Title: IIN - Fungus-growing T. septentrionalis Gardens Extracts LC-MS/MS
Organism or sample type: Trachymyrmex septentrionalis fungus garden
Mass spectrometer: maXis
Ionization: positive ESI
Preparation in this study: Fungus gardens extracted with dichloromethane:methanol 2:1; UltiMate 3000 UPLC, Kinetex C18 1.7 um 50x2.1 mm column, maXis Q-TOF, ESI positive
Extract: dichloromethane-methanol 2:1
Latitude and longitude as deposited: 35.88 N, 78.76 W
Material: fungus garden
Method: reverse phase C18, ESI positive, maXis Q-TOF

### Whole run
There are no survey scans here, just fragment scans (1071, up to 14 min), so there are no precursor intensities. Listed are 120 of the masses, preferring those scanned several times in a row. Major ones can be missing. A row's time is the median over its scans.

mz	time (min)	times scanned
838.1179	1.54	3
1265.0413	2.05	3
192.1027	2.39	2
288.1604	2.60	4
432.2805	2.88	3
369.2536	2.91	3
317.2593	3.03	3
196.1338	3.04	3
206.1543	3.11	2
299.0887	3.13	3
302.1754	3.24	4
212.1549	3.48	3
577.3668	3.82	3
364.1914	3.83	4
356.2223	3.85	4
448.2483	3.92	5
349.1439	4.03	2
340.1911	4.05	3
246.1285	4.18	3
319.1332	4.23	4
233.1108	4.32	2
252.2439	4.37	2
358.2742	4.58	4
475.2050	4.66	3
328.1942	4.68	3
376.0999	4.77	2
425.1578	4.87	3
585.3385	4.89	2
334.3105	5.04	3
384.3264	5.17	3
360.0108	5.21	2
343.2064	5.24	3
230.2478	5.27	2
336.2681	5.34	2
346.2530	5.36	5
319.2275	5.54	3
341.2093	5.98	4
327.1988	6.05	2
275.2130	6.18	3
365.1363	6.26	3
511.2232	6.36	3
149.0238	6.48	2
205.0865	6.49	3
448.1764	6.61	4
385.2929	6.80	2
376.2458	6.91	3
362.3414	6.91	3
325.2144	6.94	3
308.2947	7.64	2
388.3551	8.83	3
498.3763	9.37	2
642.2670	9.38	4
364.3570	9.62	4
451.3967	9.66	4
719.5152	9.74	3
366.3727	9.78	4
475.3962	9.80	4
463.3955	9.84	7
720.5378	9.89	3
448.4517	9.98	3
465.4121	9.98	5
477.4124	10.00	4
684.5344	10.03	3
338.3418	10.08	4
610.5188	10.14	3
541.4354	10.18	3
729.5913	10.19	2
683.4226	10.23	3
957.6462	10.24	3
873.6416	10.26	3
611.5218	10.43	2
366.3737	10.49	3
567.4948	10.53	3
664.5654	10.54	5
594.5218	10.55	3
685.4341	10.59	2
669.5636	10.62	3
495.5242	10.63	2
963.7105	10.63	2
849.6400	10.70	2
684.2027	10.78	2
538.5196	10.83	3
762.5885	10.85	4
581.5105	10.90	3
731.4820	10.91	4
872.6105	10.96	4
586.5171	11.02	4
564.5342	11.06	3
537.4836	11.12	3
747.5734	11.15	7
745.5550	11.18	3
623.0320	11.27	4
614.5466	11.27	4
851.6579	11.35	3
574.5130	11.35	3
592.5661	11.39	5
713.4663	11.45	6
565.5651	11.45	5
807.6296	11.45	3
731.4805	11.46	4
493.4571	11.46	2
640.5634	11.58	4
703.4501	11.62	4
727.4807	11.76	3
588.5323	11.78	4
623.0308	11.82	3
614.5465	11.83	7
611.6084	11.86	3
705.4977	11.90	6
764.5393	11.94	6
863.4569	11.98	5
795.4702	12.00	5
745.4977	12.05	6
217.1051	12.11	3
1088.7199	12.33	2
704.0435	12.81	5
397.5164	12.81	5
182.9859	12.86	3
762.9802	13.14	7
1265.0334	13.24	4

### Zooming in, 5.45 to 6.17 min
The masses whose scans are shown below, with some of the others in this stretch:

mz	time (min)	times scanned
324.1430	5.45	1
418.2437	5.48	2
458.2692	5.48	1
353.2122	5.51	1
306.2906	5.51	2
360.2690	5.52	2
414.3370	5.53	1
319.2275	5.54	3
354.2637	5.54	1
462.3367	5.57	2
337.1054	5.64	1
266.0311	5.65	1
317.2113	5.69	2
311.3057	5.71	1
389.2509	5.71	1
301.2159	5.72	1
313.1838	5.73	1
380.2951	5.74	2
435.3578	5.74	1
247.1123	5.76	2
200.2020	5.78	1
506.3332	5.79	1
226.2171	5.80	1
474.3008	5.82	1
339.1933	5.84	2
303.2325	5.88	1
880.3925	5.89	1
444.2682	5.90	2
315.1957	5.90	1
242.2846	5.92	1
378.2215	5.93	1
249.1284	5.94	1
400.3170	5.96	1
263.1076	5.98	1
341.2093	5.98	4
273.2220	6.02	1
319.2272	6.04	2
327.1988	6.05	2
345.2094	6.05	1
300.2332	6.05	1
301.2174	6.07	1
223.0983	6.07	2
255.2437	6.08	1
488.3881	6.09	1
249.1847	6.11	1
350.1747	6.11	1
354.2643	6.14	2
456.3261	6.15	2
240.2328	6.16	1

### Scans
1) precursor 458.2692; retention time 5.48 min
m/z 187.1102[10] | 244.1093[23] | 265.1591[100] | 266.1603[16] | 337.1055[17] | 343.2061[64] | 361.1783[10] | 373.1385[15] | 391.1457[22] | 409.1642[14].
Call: Tentative formulas, best first: C30H36NO3+, score 0.31.

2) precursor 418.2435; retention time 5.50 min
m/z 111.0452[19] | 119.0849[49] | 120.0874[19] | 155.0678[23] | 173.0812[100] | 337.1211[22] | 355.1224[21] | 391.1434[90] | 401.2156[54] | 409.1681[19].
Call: Mass differences fit NH3 to 401.2156. Low-mass fragments fit 111.0452 C6H7O2+.

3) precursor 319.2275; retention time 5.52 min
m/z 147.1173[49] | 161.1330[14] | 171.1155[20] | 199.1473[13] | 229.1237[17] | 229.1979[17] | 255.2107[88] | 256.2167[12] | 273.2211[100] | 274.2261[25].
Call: Composition C20H31O3+; not identified further. Confidence 0.97.
Peak formulas, by exact mass: 273.2211 = C19H29O+ (loss of CH2O2) | 255.2107 = C19H27+ (loss of CH2O2 + H2O) | 199.1473 = C15H19+ (loss of C5H12O3) | 171.1155 = C13H15+ (loss of C7H16O3) | 161.1330 = C12H17+ (loss of C8H14O3) | 147.1173 = C11H15+ (loss of C9H16O3)

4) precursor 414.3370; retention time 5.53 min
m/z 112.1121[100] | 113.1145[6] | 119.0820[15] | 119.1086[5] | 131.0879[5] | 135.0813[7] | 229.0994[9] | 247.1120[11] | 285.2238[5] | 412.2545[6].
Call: Ion formula probably C27H44NO2+. Confidence 0.66.
Possible structures (probability): Rubijervine, CC1CCC2C(C)C3C(CC4C5CC=C6CC(O)CCC6(C)C5CC(O)C43C)N2C1 as [M+H]+ (6%) | Peimine, CC1CCC2N(C1)CC1C3CC4C(CC(O)C5CC(O)CCC54C)C3CCC1C2(C)O as [M+H-H2O]+ (4%) | none of these (90%)
Peak formulas, by exact mass: 135.0813 = C9H11O+ | 112.1121 = C7H14N+

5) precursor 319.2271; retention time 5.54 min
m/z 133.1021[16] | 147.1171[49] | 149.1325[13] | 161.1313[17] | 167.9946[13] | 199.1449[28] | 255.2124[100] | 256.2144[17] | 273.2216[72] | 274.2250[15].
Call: Composition C20H31O3+; not identified further. Confidence 1.00.
Peak formulas, by exact mass: 273.2216 = C19H29O+ (loss of CH2O2) | 255.2124 = C19H27+ (loss of CH2O2 + H2O) | 161.1313 = C12H17+ (loss of C8H14O3) | 149.1325 = C11H17+ (loss of C9H14O3) | 147.1171 = C11H15+ (loss of C9H16O3) | 133.1021 = C10H13+ (loss of C10H18O3)

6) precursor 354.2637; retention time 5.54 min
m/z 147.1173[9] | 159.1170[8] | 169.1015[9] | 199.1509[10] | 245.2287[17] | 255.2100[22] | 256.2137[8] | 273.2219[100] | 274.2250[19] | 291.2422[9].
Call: Composition C20H36NO4+; not identified further. Confidence 0.99.
Peak formulas, by exact mass: 273.2219 = C19H29O+ | 255.2100 = C19H27+ | 169.1015 = C13H13+ | 159.1170 = C12H15+ | 147.1173 = C11H15+

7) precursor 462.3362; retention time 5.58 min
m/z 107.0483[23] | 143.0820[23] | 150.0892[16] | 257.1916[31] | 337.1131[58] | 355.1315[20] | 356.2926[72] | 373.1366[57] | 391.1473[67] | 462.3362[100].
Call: Unknown.

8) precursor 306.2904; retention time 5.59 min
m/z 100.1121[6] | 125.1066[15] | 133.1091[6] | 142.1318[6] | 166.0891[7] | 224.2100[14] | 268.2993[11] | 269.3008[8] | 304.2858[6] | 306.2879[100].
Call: [M+H]+ of C19H35N3, probably 1,2,3-tricyclohexylguanidine, C1CCC(N=C(NC2CCCCC2)NC2CCCCC2)CC1.

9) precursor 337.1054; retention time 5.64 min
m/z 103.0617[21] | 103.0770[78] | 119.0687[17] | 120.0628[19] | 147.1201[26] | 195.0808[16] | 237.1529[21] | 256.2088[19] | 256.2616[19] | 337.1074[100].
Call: Ion formula probably C18H18NaO5+. This scan alone may not settle the call. Some main peaks are unassigned, so the spectrum may be mixed.

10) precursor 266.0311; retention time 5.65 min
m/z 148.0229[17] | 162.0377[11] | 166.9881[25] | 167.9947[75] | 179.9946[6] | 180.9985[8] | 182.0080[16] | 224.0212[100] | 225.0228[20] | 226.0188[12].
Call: [M+H]+ of C12H11NO2S2, probably 3-(1,3-Benzothiazol-2-ylthio)pentane-2,4-dione, CC(=O)C(Sc1nc2ccccc2s1)C(C)=O. Confidence 0.73.
Possible structures for C12H11NO2S2 [M+H]+ (probability): 3-(1,3-Benzothiazol-2-ylthio)pentane-2,4-dione, CC(=O)C(Sc1nc2ccccc2s1)C(C)=O (73%) | none of these (27%)
Peak formulas, by exact mass: 224.0212 = C10H10NOS2+ (loss of C2H2O) | 182.0080 = C8H8NS2+ (loss of C4H4O2) | 179.9946 = C8H6NS2+ (loss of C4H6O2) | 167.9947 = C7H6NS2+ (piece *Sc1nc2ccccc2s1) | 162.0377 = C9H8NS+ (loss of C3H4O2S)

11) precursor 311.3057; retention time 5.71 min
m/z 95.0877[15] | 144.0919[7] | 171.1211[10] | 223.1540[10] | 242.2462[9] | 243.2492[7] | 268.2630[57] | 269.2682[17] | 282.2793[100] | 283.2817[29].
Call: C19H39N2O+; most likely C19H38N2O as [M+H]+. No structure assigned. Confidence 0.79.
Peak formulas, by exact mass: 282.2793 = C18H36NO+ (loss of CH3N) | 268.2630 = C17H34NO+ (loss of C2H5N) | 242.2462 = C15H32NO+ (loss of C4H7N)

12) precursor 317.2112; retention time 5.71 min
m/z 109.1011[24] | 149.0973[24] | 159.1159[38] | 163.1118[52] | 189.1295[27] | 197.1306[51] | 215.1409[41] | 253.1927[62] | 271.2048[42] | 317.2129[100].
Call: Composition C20H29O3+; not identified further. Confidence 1.00.
Peak formulas, by exact mass: 317.2129 = C20H29O3+ precursor | 271.2048 = C19H27O+ (loss of CH2O2) | 253.1927 = C19H25+ (loss of CH2O2 + H2O) | 197.1306 = C15H17+ (loss of C5H12O3) | 163.1118 = C11H15O+ (loss of C9H14O2) | 159.1159 = C12H15+ (loss of C8H14O3) | 149.0973 = C10H13O+ (loss of C10H16O2) | 109.1011 = C8H13+

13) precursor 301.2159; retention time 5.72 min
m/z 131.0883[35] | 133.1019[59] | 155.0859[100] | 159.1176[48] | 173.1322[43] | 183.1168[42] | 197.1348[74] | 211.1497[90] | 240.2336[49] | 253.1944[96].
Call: Composition C20H29O2+; not identified further.

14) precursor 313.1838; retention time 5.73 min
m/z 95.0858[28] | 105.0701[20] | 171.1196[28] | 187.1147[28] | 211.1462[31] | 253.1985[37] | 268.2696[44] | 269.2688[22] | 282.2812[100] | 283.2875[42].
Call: Low-mass fragments fit 105.0701 C8H9+, 95.0858 C7H11+.

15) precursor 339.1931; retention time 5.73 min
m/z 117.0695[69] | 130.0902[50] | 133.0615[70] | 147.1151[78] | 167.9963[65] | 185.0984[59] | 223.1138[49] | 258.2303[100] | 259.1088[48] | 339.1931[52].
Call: Composition C20H28NaO3+; not identified further. This ion alone may not settle the call.

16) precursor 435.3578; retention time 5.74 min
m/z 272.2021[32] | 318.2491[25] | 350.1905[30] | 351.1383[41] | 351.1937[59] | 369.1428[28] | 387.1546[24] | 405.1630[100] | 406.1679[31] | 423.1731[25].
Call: Unknown.

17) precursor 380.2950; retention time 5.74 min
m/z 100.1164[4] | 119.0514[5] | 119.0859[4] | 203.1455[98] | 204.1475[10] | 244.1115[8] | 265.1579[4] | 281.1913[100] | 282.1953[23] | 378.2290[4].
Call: Ion formula probably C26H38NO+.

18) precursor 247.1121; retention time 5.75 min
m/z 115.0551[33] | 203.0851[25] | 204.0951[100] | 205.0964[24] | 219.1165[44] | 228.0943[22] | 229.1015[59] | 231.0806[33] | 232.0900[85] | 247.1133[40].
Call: C18H15O+; most likely C18H14O as [M+H]+. No structure assigned. Confidence 0.74.
Peak formulas, by exact mass: 247.1133 = C18H15O+ precursor | 231.0806 = C17H11O+ (loss of CH4) | 229.1015 = C18H13+ (loss of H2O) | 219.1165 = C17H15+ (loss of CO) | 203.0851 = C16H11+ (loss of C2H4O) | 115.0551 = C9H7+ (loss of C9H8O)

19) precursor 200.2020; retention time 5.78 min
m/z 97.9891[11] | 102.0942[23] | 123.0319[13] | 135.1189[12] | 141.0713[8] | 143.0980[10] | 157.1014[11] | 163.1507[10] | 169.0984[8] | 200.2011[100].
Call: Ion formula probably C12H26NO+. This scan alone may not settle the call.

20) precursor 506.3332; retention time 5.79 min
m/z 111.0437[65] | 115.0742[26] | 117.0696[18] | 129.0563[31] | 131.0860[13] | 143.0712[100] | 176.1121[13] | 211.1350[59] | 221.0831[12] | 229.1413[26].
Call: Ion formula probably C25H48NO9+. Confidence 0.54.
Possible structures for C25H44O9 [M+NH4]+ (probability): CC(CC(C)(C)OC(C)(C)CC(C)OC(C)(C)C(=O)CCC(=O)O)OC(C)C(=O)CCC(=O)O (15%) | none of these (85%)
Peak formulas, by exact mass: 143.0712 = C7H11O3+ | 131.0860 = C10H11+ | 117.0696 = C9H9+ | 115.0742 = C6H11O2+ | 111.0437 = C6H7O2+

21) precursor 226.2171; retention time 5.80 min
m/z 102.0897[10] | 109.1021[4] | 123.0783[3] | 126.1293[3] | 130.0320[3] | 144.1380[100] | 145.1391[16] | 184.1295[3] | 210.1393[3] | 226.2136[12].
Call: Tentative formulas, best first: C14H28NO+, score 0.18.

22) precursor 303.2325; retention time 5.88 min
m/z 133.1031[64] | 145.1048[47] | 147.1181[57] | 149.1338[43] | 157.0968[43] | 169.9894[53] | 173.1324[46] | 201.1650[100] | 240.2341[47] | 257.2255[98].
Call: Composition C20H31O2+; not identified further. Some main peaks are unassigned, so the spectrum may be mixed.

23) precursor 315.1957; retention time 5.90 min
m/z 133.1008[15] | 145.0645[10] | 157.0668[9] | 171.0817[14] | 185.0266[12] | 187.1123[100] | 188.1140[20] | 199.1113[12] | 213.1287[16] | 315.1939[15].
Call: [M+H]+ of C20H26O3. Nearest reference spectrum 1,4a-dimethyl-9-oxo-7-propan-2-yl-3,4,10,10a-tetrahydro-2H-phenanthrene-1-carboxylic acid, CC(C)c1ccc2c(c1)C(=O)CC1C(C)(C(=O)O)CCCC21C; the fit is partial, so an isomer is as likely. Class: Lipids and lipid-like molecules / Prenol lipids.
Peak formulas, by exact mass: 315.1939 = C20H27O3+ precursor | 213.1287 = C15H17O+ (loss of C5H10O2) | 199.1113 = C14H15O+ (loss of C6H12O2) | 187.1123 = C13H15O+ (loss of C7H12O2) | 171.0817 = C12H11O+ (loss of C8H16O2) | 145.0645 = C10H9O+ (loss of C10H18O2) | 133.1008 = C10H13+ (loss of C10H14O3)

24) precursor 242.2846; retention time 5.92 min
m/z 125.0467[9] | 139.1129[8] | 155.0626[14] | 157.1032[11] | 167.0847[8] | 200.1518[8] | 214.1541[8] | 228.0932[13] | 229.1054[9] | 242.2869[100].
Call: Not annotated.

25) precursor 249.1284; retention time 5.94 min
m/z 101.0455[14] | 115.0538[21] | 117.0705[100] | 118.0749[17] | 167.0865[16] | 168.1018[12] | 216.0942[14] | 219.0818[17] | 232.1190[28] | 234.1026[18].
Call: Tentative formulas, best first: C18H17O+, score 0.81. If C18H17O+: assigned ions: 219.0818 C16H11O+, 167.0865 C13H11+, 117.0705 C9H9+, 115.0538 C9H7+.

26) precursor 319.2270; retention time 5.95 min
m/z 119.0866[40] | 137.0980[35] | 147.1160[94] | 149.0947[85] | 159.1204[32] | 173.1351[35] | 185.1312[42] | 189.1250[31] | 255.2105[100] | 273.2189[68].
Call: C20H31O3+; most likely C20H30O3 as [M+H]+. No structure assigned. Confidence 0.79.
Possible structures for C20H30O3 [M+H]+ (probability): Isosteviol, CC12CCC3C(CCC4C(C)(C(=O)O)CCCC34C)(CC1=O)C2 (39%) | Steviol, C=C1CC23CCC4C(C)(C(=O)O)CCCC4(C)C2CCC1(O)C3 (21%) | CC12CCC3C(CCC4C(C)(C(=O)O)CCCC43C)(C1)C(=O)C2 (9%) | C=CC1(C)C=C2CCC3C(C)(C(=O)O)CCCC3(C)C2CC1O (4%) | none of these (27%)
Peak formulas, by exact mass: 273.2189 = C19H29O+ (loss of CH2O2) | 255.2105 = C19H27+ (loss of CH2O2 + H2O) | 185.1312 = C14H17+ (loss of C6H14O3) | 149.0947 = C10H13O+ (loss of C10H18O2) | 147.1160 = C11H15+ (loss of C9H16O3) | 119.0866 = C9H11+

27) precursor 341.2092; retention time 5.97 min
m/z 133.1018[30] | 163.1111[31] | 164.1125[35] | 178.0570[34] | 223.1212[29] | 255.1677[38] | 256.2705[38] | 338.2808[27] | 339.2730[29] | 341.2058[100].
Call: Elutes with scan 26, and together they fit one molecule, C20H30O3, as [M+H]+ there and [M+Na]+ here. Without that clue: Ion formula probably C22H29O3+. This scan alone may not settle the call.

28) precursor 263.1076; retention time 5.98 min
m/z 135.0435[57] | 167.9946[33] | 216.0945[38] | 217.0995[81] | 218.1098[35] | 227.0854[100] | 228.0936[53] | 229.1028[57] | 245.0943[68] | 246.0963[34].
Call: Ion formula probably C18H15O2+.

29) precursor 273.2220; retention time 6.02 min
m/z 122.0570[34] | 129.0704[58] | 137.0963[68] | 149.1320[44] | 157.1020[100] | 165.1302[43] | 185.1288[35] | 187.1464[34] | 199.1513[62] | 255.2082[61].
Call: Ion formula probably C19H29O+. Some main peaks are unassigned, so the spectrum may be mixed.

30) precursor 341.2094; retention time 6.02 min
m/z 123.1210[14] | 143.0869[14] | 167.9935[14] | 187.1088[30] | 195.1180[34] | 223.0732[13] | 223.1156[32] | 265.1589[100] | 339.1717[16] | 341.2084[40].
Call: Appears at about the same time as scan 26, and together they fit one molecule, C20H30O3, as [M+H]+ there and [M+Na]+ here. That would make the ion C20H30NaO3+.

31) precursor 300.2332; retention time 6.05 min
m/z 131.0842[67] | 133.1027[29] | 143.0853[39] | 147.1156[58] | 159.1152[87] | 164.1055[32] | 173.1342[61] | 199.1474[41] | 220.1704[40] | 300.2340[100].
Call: Ion formula probably C20H30NO+. Confidence 0.81.
Peak formulas, by exact mass: 300.2340 = C20H30NO+ precursor | 220.1704 = C14H22NO+ (loss of C6H8) | 199.1474 = C15H19+ (loss of C5H11NO) | 164.1055 = C10H14NO+ (loss of C10H16) | 147.1156 = C11H15+ (loss of C9H15NO) | 143.0853 = C11H11+ (loss of C9H19NO) | 131.0842 = C10H11+ (loss of C10H19NO)

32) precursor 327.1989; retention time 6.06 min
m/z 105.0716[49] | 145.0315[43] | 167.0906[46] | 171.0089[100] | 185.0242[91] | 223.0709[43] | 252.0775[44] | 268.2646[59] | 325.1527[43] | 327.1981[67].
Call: Ion formula probably C18H31O3S+. Some main peaks are unassigned, so the spectrum may be mixed.

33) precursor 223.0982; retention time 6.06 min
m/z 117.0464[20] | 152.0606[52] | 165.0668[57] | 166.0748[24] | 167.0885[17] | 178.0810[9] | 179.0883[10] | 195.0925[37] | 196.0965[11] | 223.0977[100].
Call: Not annotated.

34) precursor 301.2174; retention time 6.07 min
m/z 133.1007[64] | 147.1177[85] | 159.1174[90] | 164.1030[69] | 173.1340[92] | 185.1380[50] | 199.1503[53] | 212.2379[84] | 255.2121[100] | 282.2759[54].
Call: Ion formula probably C20H29O2+. Some main peaks are unassigned, so the spectrum may be mixed.

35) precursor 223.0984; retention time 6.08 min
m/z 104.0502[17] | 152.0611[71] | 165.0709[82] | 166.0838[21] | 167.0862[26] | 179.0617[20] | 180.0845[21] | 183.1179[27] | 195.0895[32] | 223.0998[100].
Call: Low-mass fragments fit 104.0502 C7H6N+.

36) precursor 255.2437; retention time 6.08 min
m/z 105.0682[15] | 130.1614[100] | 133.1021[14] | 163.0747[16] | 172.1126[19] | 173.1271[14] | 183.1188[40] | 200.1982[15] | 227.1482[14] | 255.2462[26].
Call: Composition C15H31N2O+; not identified further. This scan alone may not settle the call. Some main peaks are unassigned, so the spectrum may be mixed.

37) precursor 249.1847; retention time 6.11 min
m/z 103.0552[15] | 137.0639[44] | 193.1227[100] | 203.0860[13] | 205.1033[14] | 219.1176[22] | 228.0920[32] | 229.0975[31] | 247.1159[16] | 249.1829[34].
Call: Ion formula probably C16H25O2+. Some main peaks are unassigned, so the spectrum may be mixed.

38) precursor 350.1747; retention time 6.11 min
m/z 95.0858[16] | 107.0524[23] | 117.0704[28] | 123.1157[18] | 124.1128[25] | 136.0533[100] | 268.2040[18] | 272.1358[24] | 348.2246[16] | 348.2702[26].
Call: Ion formula probably C22H24NO3+.

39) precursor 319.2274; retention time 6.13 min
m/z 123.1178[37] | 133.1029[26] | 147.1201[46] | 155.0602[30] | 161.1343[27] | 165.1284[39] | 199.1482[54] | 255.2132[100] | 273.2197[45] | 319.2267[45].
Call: Composition C20H31O3+; not identified further.

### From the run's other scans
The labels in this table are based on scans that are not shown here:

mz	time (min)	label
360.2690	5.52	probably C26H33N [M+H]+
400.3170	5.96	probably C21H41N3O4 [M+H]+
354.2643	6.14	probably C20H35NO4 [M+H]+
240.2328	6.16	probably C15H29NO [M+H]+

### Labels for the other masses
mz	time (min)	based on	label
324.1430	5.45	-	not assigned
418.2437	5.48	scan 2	not assigned
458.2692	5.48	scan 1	not assigned
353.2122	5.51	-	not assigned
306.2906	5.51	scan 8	likely 1,2,3-tricyclohexylguanidine, C19H35N3 [M+H]+, usually a lab contaminant
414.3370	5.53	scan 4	tentatively C27H44NO2+
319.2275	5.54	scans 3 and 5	C20H31O3+
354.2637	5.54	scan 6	C20H36NO4+
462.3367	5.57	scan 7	not assigned
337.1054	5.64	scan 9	tentatively C18H18NaO5+ (the spectrum may be mixed)
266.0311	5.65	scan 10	likely 3-(1,3-Benzothiazol-2-ylthio)pentane-2,4-dione, C12H11NO2S2 [M+H]+, usually a lab contaminant
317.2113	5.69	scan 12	C20H29O3+
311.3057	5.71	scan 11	probably C19H38N2O [M+H]+
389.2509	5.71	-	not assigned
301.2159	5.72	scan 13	probably C20H29O2+
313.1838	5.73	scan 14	not assigned
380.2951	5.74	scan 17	tentatively C26H38NO+
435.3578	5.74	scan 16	not assigned
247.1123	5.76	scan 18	probably C18H14O [M+H]+
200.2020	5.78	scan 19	tentatively C12H26NO+
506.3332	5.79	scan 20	tentatively C25H48NO9+
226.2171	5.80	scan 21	not assigned
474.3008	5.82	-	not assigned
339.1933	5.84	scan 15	probably C20H28NaO3+
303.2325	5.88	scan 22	probably C20H31O2+ (the spectrum may be mixed)
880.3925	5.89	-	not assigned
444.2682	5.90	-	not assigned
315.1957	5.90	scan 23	tentatively 1,4a-dimethyl-9-oxo-7-propan-2-yl-3,4,10,10a-tetrahydro-2H-phenanthrene-1-carboxylic acid or an isomer, C20H26O3 [M+H]+
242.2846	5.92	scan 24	not assigned
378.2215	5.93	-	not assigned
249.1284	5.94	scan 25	not assigned
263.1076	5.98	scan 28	tentatively C18H15O2+
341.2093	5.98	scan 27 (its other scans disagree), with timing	tentatively C22H29O3+, though it may just be [M+Na]+ of the molecule that gives 319.2272 (C20H30O3)
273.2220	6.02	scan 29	tentatively C19H29O+ (the spectrum may be mixed)
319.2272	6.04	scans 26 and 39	probably C20H30O3 [M+H]+
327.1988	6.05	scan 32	tentatively C18H31O3S+ (the spectrum may be mixed)
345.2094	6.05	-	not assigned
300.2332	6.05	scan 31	tentatively C20H30NO+
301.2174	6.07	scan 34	tentatively C20H29O2+ (the spectrum may be mixed)
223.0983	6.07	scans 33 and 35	not assigned
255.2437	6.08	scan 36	probably C15H31N2O+ (the spectrum may be mixed)
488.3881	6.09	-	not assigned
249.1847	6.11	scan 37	tentatively C16H25O2+ (the spectrum may be mixed)
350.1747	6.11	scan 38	tentatively C22H24NO3+
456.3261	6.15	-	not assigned